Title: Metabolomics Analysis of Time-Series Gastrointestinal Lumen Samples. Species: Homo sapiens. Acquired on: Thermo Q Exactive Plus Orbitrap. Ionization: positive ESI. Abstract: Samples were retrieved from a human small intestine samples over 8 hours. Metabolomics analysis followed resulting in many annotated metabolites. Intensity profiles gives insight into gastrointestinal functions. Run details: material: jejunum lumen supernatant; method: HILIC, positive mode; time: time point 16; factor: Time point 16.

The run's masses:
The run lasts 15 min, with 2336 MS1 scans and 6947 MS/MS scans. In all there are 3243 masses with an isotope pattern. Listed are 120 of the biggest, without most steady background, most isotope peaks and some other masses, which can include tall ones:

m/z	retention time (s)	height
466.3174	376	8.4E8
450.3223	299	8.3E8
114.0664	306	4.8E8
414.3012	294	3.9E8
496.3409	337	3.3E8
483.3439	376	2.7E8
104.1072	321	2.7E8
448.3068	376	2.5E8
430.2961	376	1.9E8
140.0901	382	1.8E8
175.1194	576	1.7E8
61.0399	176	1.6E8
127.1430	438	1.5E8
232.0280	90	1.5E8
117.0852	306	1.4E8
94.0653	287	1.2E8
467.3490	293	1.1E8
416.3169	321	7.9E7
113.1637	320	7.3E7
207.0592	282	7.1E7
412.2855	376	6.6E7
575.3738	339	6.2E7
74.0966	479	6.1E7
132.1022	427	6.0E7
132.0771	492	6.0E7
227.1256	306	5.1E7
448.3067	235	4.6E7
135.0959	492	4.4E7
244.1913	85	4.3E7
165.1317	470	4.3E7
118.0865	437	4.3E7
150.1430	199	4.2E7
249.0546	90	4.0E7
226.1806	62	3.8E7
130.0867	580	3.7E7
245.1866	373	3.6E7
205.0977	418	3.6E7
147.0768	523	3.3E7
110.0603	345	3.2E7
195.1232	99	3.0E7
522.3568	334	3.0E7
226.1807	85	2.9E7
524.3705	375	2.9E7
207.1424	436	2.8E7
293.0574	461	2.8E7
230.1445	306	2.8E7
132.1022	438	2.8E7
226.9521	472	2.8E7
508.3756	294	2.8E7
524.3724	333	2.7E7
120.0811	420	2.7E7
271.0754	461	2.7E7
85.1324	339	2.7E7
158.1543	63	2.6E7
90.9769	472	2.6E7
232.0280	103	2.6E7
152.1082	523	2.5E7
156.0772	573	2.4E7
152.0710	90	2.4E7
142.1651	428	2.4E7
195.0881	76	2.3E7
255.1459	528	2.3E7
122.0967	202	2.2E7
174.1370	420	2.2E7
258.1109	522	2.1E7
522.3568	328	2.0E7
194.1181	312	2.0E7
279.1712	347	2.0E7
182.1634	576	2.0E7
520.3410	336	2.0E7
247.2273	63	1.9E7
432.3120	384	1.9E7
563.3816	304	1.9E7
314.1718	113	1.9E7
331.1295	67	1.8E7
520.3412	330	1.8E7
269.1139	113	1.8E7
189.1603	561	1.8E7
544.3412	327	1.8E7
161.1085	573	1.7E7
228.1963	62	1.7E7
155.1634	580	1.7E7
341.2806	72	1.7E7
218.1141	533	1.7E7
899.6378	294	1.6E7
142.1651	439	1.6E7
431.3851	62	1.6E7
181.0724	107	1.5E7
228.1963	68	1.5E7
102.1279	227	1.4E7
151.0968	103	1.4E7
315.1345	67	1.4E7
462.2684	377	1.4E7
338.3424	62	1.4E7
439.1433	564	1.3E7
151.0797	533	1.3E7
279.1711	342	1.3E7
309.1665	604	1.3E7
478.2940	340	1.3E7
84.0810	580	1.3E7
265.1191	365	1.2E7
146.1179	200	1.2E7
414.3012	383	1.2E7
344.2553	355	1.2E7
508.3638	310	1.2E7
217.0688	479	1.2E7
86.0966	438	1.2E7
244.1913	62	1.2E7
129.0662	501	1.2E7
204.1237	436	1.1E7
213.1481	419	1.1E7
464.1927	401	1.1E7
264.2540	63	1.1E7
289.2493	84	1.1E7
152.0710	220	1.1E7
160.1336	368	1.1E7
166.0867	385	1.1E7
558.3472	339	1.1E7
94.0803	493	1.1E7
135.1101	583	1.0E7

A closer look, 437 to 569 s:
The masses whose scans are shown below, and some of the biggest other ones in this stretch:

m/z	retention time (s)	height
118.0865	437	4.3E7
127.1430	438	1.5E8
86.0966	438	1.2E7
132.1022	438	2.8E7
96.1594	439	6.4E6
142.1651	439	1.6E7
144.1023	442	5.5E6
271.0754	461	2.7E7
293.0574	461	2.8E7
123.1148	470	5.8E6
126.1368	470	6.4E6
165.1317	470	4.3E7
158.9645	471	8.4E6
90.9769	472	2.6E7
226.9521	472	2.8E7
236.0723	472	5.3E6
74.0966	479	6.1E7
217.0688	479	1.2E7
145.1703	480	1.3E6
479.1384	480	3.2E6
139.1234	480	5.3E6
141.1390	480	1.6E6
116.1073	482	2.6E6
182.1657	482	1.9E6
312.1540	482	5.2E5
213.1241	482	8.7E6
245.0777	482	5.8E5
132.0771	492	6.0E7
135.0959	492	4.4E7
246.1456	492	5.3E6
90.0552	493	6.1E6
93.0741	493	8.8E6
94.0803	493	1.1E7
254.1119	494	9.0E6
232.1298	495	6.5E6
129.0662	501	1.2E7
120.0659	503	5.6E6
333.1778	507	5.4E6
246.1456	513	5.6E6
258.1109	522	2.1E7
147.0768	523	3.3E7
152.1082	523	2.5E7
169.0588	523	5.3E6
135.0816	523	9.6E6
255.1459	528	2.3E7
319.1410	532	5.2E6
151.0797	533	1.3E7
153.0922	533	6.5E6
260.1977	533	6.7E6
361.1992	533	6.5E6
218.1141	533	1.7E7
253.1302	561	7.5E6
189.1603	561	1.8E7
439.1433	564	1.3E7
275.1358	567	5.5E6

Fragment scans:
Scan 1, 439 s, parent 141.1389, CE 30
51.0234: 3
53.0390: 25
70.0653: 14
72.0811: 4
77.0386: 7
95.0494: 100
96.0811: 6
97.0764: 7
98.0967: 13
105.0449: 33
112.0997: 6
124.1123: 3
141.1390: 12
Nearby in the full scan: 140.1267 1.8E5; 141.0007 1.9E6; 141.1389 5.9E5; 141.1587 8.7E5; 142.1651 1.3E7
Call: Ion C8H17N2+, likely [M+H]+ of C8H16N2; structure open. Some main peaks are unassigned, so the spectrum may be mixed. The spectrum may be mixed.

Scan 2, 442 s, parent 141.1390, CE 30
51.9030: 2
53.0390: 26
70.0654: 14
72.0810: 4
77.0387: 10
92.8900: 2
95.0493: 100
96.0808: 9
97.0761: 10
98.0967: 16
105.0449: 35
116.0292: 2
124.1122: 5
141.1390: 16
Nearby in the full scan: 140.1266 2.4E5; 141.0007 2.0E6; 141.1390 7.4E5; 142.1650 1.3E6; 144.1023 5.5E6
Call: Ion C8H17N2+, likely [M+H]+ of C8H16N2; structure open. Some main peaks are unassigned, so the spectrum may be mixed. The spectrum may be mixed.

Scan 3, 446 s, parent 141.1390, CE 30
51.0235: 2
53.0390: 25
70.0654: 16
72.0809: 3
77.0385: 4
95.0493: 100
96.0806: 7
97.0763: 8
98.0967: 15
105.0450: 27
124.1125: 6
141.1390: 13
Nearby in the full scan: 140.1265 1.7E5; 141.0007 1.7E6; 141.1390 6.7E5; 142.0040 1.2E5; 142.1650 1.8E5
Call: Ion C8H17N2+, likely [M+H]+ of C8H16N2; structure open. Some main peaks are unassigned, so the spectrum may be mixed. The spectrum may be mixed.

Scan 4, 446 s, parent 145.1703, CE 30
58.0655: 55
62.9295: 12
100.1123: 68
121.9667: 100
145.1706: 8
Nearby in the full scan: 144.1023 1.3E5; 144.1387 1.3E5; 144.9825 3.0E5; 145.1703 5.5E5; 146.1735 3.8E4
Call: Ion C8H21N2+, likely [M+H]+ of C8H20N2; structure open. Estimated probability 0.99. Likely class: Organonitrogen compounds.
Chance of each structure for C8H20N2 [M+H]+: 1-N,1-N,3-N,3-N-tetramethylbutane-1,3-diamine, CC(CCN(C)C)N(C)C, p=12%; 1-N,3-N-diethylbutane-1,3-diamine, CCNCCC(C)NCC, p=3%; other, p=85%
Peak assignments: 145.1706: C8H21N2+ precursor; 100.1123: C6H14N+ (C2H7N lost); 58.0655: C3H8N+ (C5H13N lost)

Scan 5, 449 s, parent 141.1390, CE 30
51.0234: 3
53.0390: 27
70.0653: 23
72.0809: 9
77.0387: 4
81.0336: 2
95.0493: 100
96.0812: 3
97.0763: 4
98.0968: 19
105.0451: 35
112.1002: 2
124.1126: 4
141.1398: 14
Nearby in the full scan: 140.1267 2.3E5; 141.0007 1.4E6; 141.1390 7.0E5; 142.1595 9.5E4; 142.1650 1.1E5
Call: Ion C8H17N2+, likely [M+H]+ of C8H16N2; structure open. Some main peaks are unassigned, so the spectrum may be mixed. The spectrum may be mixed.

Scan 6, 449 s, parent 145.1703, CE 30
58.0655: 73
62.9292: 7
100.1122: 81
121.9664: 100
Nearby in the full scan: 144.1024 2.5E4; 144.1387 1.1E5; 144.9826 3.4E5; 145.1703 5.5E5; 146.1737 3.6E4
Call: Ion C8H21N2+, likely [M+H]+ of C8H20N2; structure open. Estimated probability 0.99.
Chance of each structure for C8H20N2 [M+H]+: 1-N,1-N,3-N,3-N-tetramethylbutane-1,3-diamine, CC(CCN(C)C)N(C)C, p=12%; 1-N,3-N-diethylbutane-1,3-diamine, CCNCCC(C)NCC, p=3%; other, p=85%
Peak assignments: 100.1122: C6H14N+ (C2H7N lost); 58.0655: C3H8N+ (C5H13N lost)

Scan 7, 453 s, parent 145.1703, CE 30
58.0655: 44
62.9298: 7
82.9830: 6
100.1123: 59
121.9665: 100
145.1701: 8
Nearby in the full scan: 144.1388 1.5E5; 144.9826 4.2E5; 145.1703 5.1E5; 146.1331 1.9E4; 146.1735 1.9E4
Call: Tentative composition C8H21N2+. Estimated probability 0.71.
Chance of each structure for C8H20N2 [M+H]+: 1-N,1-N,3-N,3-N-tetramethylbutane-1,3-diamine, CC(CCN(C)C)N(C)C, p=10%; N',N'-dimethylhexane-1,6-diamine, CN(C)CCCCCCN, p=7%; N,N'-diethylbutane-1,4-diamine, CCNCCCCNCC, p=4%; other, p=79%
Peak assignments: 145.1701: C8H21N2+ precursor; 100.1123: C6H14N+ (C2H7N lost); 58.0655: C3H8N+ (C5H13N lost)

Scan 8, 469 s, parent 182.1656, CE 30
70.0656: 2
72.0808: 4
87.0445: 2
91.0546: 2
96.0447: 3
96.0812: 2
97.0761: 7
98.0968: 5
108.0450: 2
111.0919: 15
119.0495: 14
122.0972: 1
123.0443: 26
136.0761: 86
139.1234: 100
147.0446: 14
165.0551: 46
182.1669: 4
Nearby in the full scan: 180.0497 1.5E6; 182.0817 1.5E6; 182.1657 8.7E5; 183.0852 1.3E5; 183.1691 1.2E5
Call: Composition C10H20N3+; not identified further. This scan alone may not settle the call. Some main peaks are unassigned, so the spectrum may be mixed. The spectrum may be mixed.

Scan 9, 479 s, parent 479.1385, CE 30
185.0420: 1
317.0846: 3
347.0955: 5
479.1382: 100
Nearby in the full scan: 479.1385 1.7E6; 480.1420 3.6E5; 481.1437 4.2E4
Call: Ion C17H28NaO14+, likely [M+Na]+ of C17H28O14; structure open. Estimated probability 0.89.
Peak assignments: 479.1382: C17H28NaO14+ precursor; 347.0955: C12H20NaO10+; 317.0846: C11H18NaO9+; 185.0420: C6H10NaO5+

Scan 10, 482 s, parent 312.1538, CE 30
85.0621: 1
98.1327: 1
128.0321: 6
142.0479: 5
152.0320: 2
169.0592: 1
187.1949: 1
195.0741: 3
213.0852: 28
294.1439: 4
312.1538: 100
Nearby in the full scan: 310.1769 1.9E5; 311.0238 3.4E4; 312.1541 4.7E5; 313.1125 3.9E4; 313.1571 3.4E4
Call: Tentative composition C12H23N3NaO5+. Estimated probability 0.73.
Chance of each structure for C12H23N3O5 [M+Na]+: Leu-Gly-Thr, CC(C)CC(N)C(=O)NCC(=O)NC(C(=O)O)C(C)O, p=17%; Ile-Ala-Ser, CCC(C)C(N)C(=O)NC(C)C(=O)NC(CO)C(=O)O, p=8%; Ala-Val-Thr, CC(N)C(=O)NC(C(=O)NC(C(=O)O)C(C)O)C(C)C, p=7%; Ser-Leu-Ala, CC(C)CC(NC(=O)C(N)CO)C(=O)NC(C)C(=O)O, p=4%; other, p=64%
Peak assignments: 312.1538: C12H23N3NaO5+ precursor; 294.1439: C12H21N3NaO4+ (H2O lost); 213.0852: C7H14N2NaO4+ (C5H9NO lost); 195.0741: C7H12N2NaO3+; 169.0592: C5H10N2NaO3+; 152.0320: C5H7NNaO3+; 142.0479: C4H9NNaO3+; 128.0321: C3H7NNaO3+

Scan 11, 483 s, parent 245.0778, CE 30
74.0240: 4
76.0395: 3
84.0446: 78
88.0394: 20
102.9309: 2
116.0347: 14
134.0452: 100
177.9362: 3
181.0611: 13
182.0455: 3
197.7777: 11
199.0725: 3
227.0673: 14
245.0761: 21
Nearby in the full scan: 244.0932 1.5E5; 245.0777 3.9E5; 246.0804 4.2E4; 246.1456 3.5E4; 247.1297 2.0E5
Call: Tentatively PyroGlu-Asp, O=C(O)CC(NC(=O)C1CCC(=O)N1)C(=O)O or a related isomer (C9H12N2O6, [M+H]+). Estimated probability 0.66.
Peak assignments: 245.0761: C9H13N2O6+ precursor; 227.0673: C9H11N2O5+ (H2O lost); 181.0611: C8H9N2O3+ (CH2O2 + H2O lost); 134.0452: C4H8NO4+; 116.0347: C4H6NO3+; 88.0394: C3H6NO2+; 84.0446: C4H6NO+; 74.0240: C2H4NO2+

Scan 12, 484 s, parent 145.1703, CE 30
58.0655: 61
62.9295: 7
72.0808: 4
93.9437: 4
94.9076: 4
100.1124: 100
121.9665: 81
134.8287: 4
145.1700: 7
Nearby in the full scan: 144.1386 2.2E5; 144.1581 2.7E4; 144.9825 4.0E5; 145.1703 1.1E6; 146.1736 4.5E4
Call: Ion C8H21N2+, likely [M+H]+ of C8H20N2; structure open. Estimated probability 0.99.
Chance of each structure for C8H20N2 [M+H]+: 1-N,1-N,3-N,3-N-tetramethylbutane-1,3-diamine, CC(CCN(C)C)N(C)C, p=12%; 1-N,3-N-diethylbutane-1,3-diamine, CCNCCC(C)NCC, p=3%; other, p=85%
Peak assignments: 145.1700: C8H21N2+ precursor; 100.1124: C6H14N+ (C2H7N lost); 72.0808: C4H10N+ (C4H11N lost); 58.0655: C3H8N+ (C5H13N lost)

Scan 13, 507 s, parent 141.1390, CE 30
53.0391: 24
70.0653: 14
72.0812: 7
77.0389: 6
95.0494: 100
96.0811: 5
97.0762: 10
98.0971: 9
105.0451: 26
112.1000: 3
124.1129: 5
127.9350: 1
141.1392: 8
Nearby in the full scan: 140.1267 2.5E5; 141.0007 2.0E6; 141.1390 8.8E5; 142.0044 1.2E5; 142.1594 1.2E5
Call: Ion C8H17N2+, likely [M+H]+ of C8H16N2; structure open. Some main peaks are unassigned, so the spectrum may be mixed. The spectrum may be mixed.

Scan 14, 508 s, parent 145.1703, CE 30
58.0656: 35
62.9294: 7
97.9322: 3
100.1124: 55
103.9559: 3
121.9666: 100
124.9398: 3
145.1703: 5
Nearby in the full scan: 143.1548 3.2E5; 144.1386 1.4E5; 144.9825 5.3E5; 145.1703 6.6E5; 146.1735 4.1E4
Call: Ion C8H21N2+, likely [M+H]+ of C8H20N2; structure open. Some main peaks are unassigned, so the spectrum may be mixed.

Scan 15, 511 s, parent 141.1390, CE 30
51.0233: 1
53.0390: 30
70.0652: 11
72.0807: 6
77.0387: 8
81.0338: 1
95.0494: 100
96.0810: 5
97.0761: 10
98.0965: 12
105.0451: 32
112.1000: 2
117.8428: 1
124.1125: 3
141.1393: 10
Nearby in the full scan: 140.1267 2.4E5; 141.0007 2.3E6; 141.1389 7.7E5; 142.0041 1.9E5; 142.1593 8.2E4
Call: Ion C8H17N2+, likely [M+H]+ of C8H16N2; structure open. Some main peaks are unassigned, so the spectrum may be mixed. The spectrum may be mixed.

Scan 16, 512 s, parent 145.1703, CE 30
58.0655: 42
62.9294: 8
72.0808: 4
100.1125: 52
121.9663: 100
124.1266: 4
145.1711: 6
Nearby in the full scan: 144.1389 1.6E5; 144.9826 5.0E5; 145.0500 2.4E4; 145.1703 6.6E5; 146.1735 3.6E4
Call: Ion C8H21N2+, likely [M+H]+ of C8H20N2; structure open. Some main peaks are unassigned, so the spectrum may be mixed.

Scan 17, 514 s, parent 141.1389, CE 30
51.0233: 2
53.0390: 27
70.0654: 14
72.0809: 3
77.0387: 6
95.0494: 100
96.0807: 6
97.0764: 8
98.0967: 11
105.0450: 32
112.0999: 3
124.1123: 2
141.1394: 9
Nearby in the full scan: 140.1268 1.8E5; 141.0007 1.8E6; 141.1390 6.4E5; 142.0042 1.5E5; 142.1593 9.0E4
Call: Ion C8H17N2+, likely [M+H]+ of C8H16N2; structure open. Some main peaks are unassigned, so the spectrum may be mixed. The spectrum may be mixed.

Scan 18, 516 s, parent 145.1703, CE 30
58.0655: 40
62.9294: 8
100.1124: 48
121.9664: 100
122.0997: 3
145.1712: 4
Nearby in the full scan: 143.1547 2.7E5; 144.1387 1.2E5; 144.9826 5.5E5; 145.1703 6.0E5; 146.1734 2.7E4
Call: Tentative composition C8H21N2+. Some main peaks are unassigned, so the spectrum may be mixed.

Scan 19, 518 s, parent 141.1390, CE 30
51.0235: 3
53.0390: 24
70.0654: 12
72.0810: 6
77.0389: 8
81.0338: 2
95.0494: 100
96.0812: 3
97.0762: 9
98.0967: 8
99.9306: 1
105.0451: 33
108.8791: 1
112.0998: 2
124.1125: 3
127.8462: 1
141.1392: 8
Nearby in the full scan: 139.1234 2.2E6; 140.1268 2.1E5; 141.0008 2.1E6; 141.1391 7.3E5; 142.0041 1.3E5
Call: Ion C8H17N2+, likely [M+H]+ of C8H16N2; structure open. Some main peaks are unassigned, so the spectrum may be mixed. The spectrum may be mixed.

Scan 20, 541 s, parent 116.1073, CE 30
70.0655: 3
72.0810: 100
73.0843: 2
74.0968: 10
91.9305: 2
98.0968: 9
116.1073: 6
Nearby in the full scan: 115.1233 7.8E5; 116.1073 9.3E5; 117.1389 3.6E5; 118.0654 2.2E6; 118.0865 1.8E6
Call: Composition C6H14NO+; not identified further. Estimated probability 1.00.
Peak assignments: 116.1073: C6H14NO+ precursor; 98.0968: C6H12N+ (H2O lost); 74.0968: C4H12N+ (C2H2O lost); 72.0810: C4H10N+ (C2H4O lost)

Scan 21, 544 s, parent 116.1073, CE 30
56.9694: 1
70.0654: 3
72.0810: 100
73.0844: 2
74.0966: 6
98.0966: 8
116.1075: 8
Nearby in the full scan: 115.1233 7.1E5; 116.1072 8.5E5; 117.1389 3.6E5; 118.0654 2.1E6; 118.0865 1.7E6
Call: Composition C6H14NO+; not identified further. Estimated probability 1.00.
Peak assignments: 116.1075: C6H14NO+ precursor; 98.0966: C6H12N+ (H2O lost); 74.0966: C4H12N+ (C2H2O lost); 72.0810: C4H10N+ (C2H4O lost)

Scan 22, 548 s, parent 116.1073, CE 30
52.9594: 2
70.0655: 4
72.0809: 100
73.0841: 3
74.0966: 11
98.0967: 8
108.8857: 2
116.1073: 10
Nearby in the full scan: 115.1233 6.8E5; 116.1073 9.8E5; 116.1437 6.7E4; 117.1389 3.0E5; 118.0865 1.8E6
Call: Composition C6H14NO+; not identified further. Estimated probability 1.00.
Peak assignments: 116.1073: C6H14NO+ precursor; 98.0967: C6H12N+ (H2O lost); 74.0966: C4H12N+ (C2H2O lost); 72.0809: C4H10N+ (C2H4O lost); 70.0655: C4H8N+ (C2H6O lost)

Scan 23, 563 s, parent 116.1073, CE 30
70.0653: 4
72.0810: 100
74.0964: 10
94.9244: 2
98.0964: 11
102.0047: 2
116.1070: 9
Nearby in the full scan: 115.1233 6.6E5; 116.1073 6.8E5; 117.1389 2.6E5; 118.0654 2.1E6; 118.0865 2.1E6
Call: Composition C6H14NO+; not identified further. Estimated probability 1.00.
Peak assignments: 116.1070: C6H14NO+ precursor; 98.0964: C6H12N+ (H2O lost); 74.0964: C4H12N+ (C2H2O lost); 72.0810: C4H10N+ (C2H4O lost); 70.0653: C4H8N+ (C2H6O lost)

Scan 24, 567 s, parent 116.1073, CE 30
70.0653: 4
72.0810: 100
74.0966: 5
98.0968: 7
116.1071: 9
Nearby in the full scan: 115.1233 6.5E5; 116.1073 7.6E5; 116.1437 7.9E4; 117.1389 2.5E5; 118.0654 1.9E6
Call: Composition C6H14NO+; not identified further. Estimated probability 1.00.
Peak assignments: 116.1071: C6H14NO+ precursor; 98.0968: C6H12N+ (H2O lost); 74.0966: C4H12N+ (C2H2O lost); 72.0810: C4H10N+ (C2H4O lost)

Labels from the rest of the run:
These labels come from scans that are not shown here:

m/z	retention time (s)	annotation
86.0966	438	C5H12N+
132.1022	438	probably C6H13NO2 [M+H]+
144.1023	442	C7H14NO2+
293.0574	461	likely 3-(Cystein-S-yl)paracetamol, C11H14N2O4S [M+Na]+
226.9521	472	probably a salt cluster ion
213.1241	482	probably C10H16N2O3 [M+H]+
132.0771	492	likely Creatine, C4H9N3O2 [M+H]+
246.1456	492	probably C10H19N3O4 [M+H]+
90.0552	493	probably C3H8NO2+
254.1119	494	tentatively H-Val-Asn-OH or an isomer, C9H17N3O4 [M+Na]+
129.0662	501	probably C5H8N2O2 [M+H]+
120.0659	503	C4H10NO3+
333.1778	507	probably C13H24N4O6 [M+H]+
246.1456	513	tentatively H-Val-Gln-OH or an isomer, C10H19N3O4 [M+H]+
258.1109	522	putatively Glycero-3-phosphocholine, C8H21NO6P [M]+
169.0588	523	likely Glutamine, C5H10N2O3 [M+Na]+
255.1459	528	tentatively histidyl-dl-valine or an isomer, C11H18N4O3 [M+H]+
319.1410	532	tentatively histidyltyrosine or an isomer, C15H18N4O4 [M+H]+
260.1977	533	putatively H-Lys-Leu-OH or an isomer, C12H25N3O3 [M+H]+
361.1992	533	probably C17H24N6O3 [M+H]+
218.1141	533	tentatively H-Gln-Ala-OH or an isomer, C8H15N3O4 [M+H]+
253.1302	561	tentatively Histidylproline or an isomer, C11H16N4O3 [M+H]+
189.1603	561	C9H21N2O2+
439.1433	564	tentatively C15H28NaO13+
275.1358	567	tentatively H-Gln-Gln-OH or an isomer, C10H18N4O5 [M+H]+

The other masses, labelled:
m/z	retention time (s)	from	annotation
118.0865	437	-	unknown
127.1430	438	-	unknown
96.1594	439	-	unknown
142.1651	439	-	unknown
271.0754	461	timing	probably [M+H]+ of the molecule that gives 293.0574 (likely 3-(Cystein-S-yl)paracetamol)
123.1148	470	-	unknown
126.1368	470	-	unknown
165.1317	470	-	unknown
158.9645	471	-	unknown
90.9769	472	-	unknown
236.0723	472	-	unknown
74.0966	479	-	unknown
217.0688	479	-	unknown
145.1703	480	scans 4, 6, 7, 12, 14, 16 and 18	probably C8H20N2 [M+H]+
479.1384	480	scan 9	probably C17H28O14 [M+Na]+
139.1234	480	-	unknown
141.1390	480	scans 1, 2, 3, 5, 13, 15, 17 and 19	probably C8H16N2 [M+H]+ (the spectrum may be mixed)
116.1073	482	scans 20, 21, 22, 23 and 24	C6H14NO+
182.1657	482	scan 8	probably C10H20N3+ (the spectrum may be mixed)
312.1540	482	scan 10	tentatively C12H23N3NaO5+
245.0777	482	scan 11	tentatively PyroGlu-Asp or an isomer, C9H12N2O6 [M+H]+
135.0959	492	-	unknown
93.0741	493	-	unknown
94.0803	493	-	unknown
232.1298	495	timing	probably [M+H]+ of the molecule that gives 254.1119 (tentatively H-Val-Asn-OH or an isomer)
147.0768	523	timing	probably [M+H]+ of the molecule that gives 169.0588 (likely Glutamine)
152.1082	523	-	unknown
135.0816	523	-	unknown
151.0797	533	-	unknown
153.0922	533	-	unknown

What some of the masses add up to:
- At 461 s, 2 masses probably come from one molecule, likely 3-(Cystein-S-yl)paracetamol (C11H14N2O4S): 293.0574 [M+Na]+ and 271.0754 [M+H]+.
- At 494 s, 2 masses probably come from one molecule, tentatively H-Val-Asn-OH or an isomer (C9H17N3O4): 254.1119 [M+Na]+ and 232.1298 [M+H]+.
- At 523 s, 2 masses probably come from one molecule, likely Glutamine (C5H10N2O3): 169.0588 [M+Na]+ and 147.0768 [M+H]+.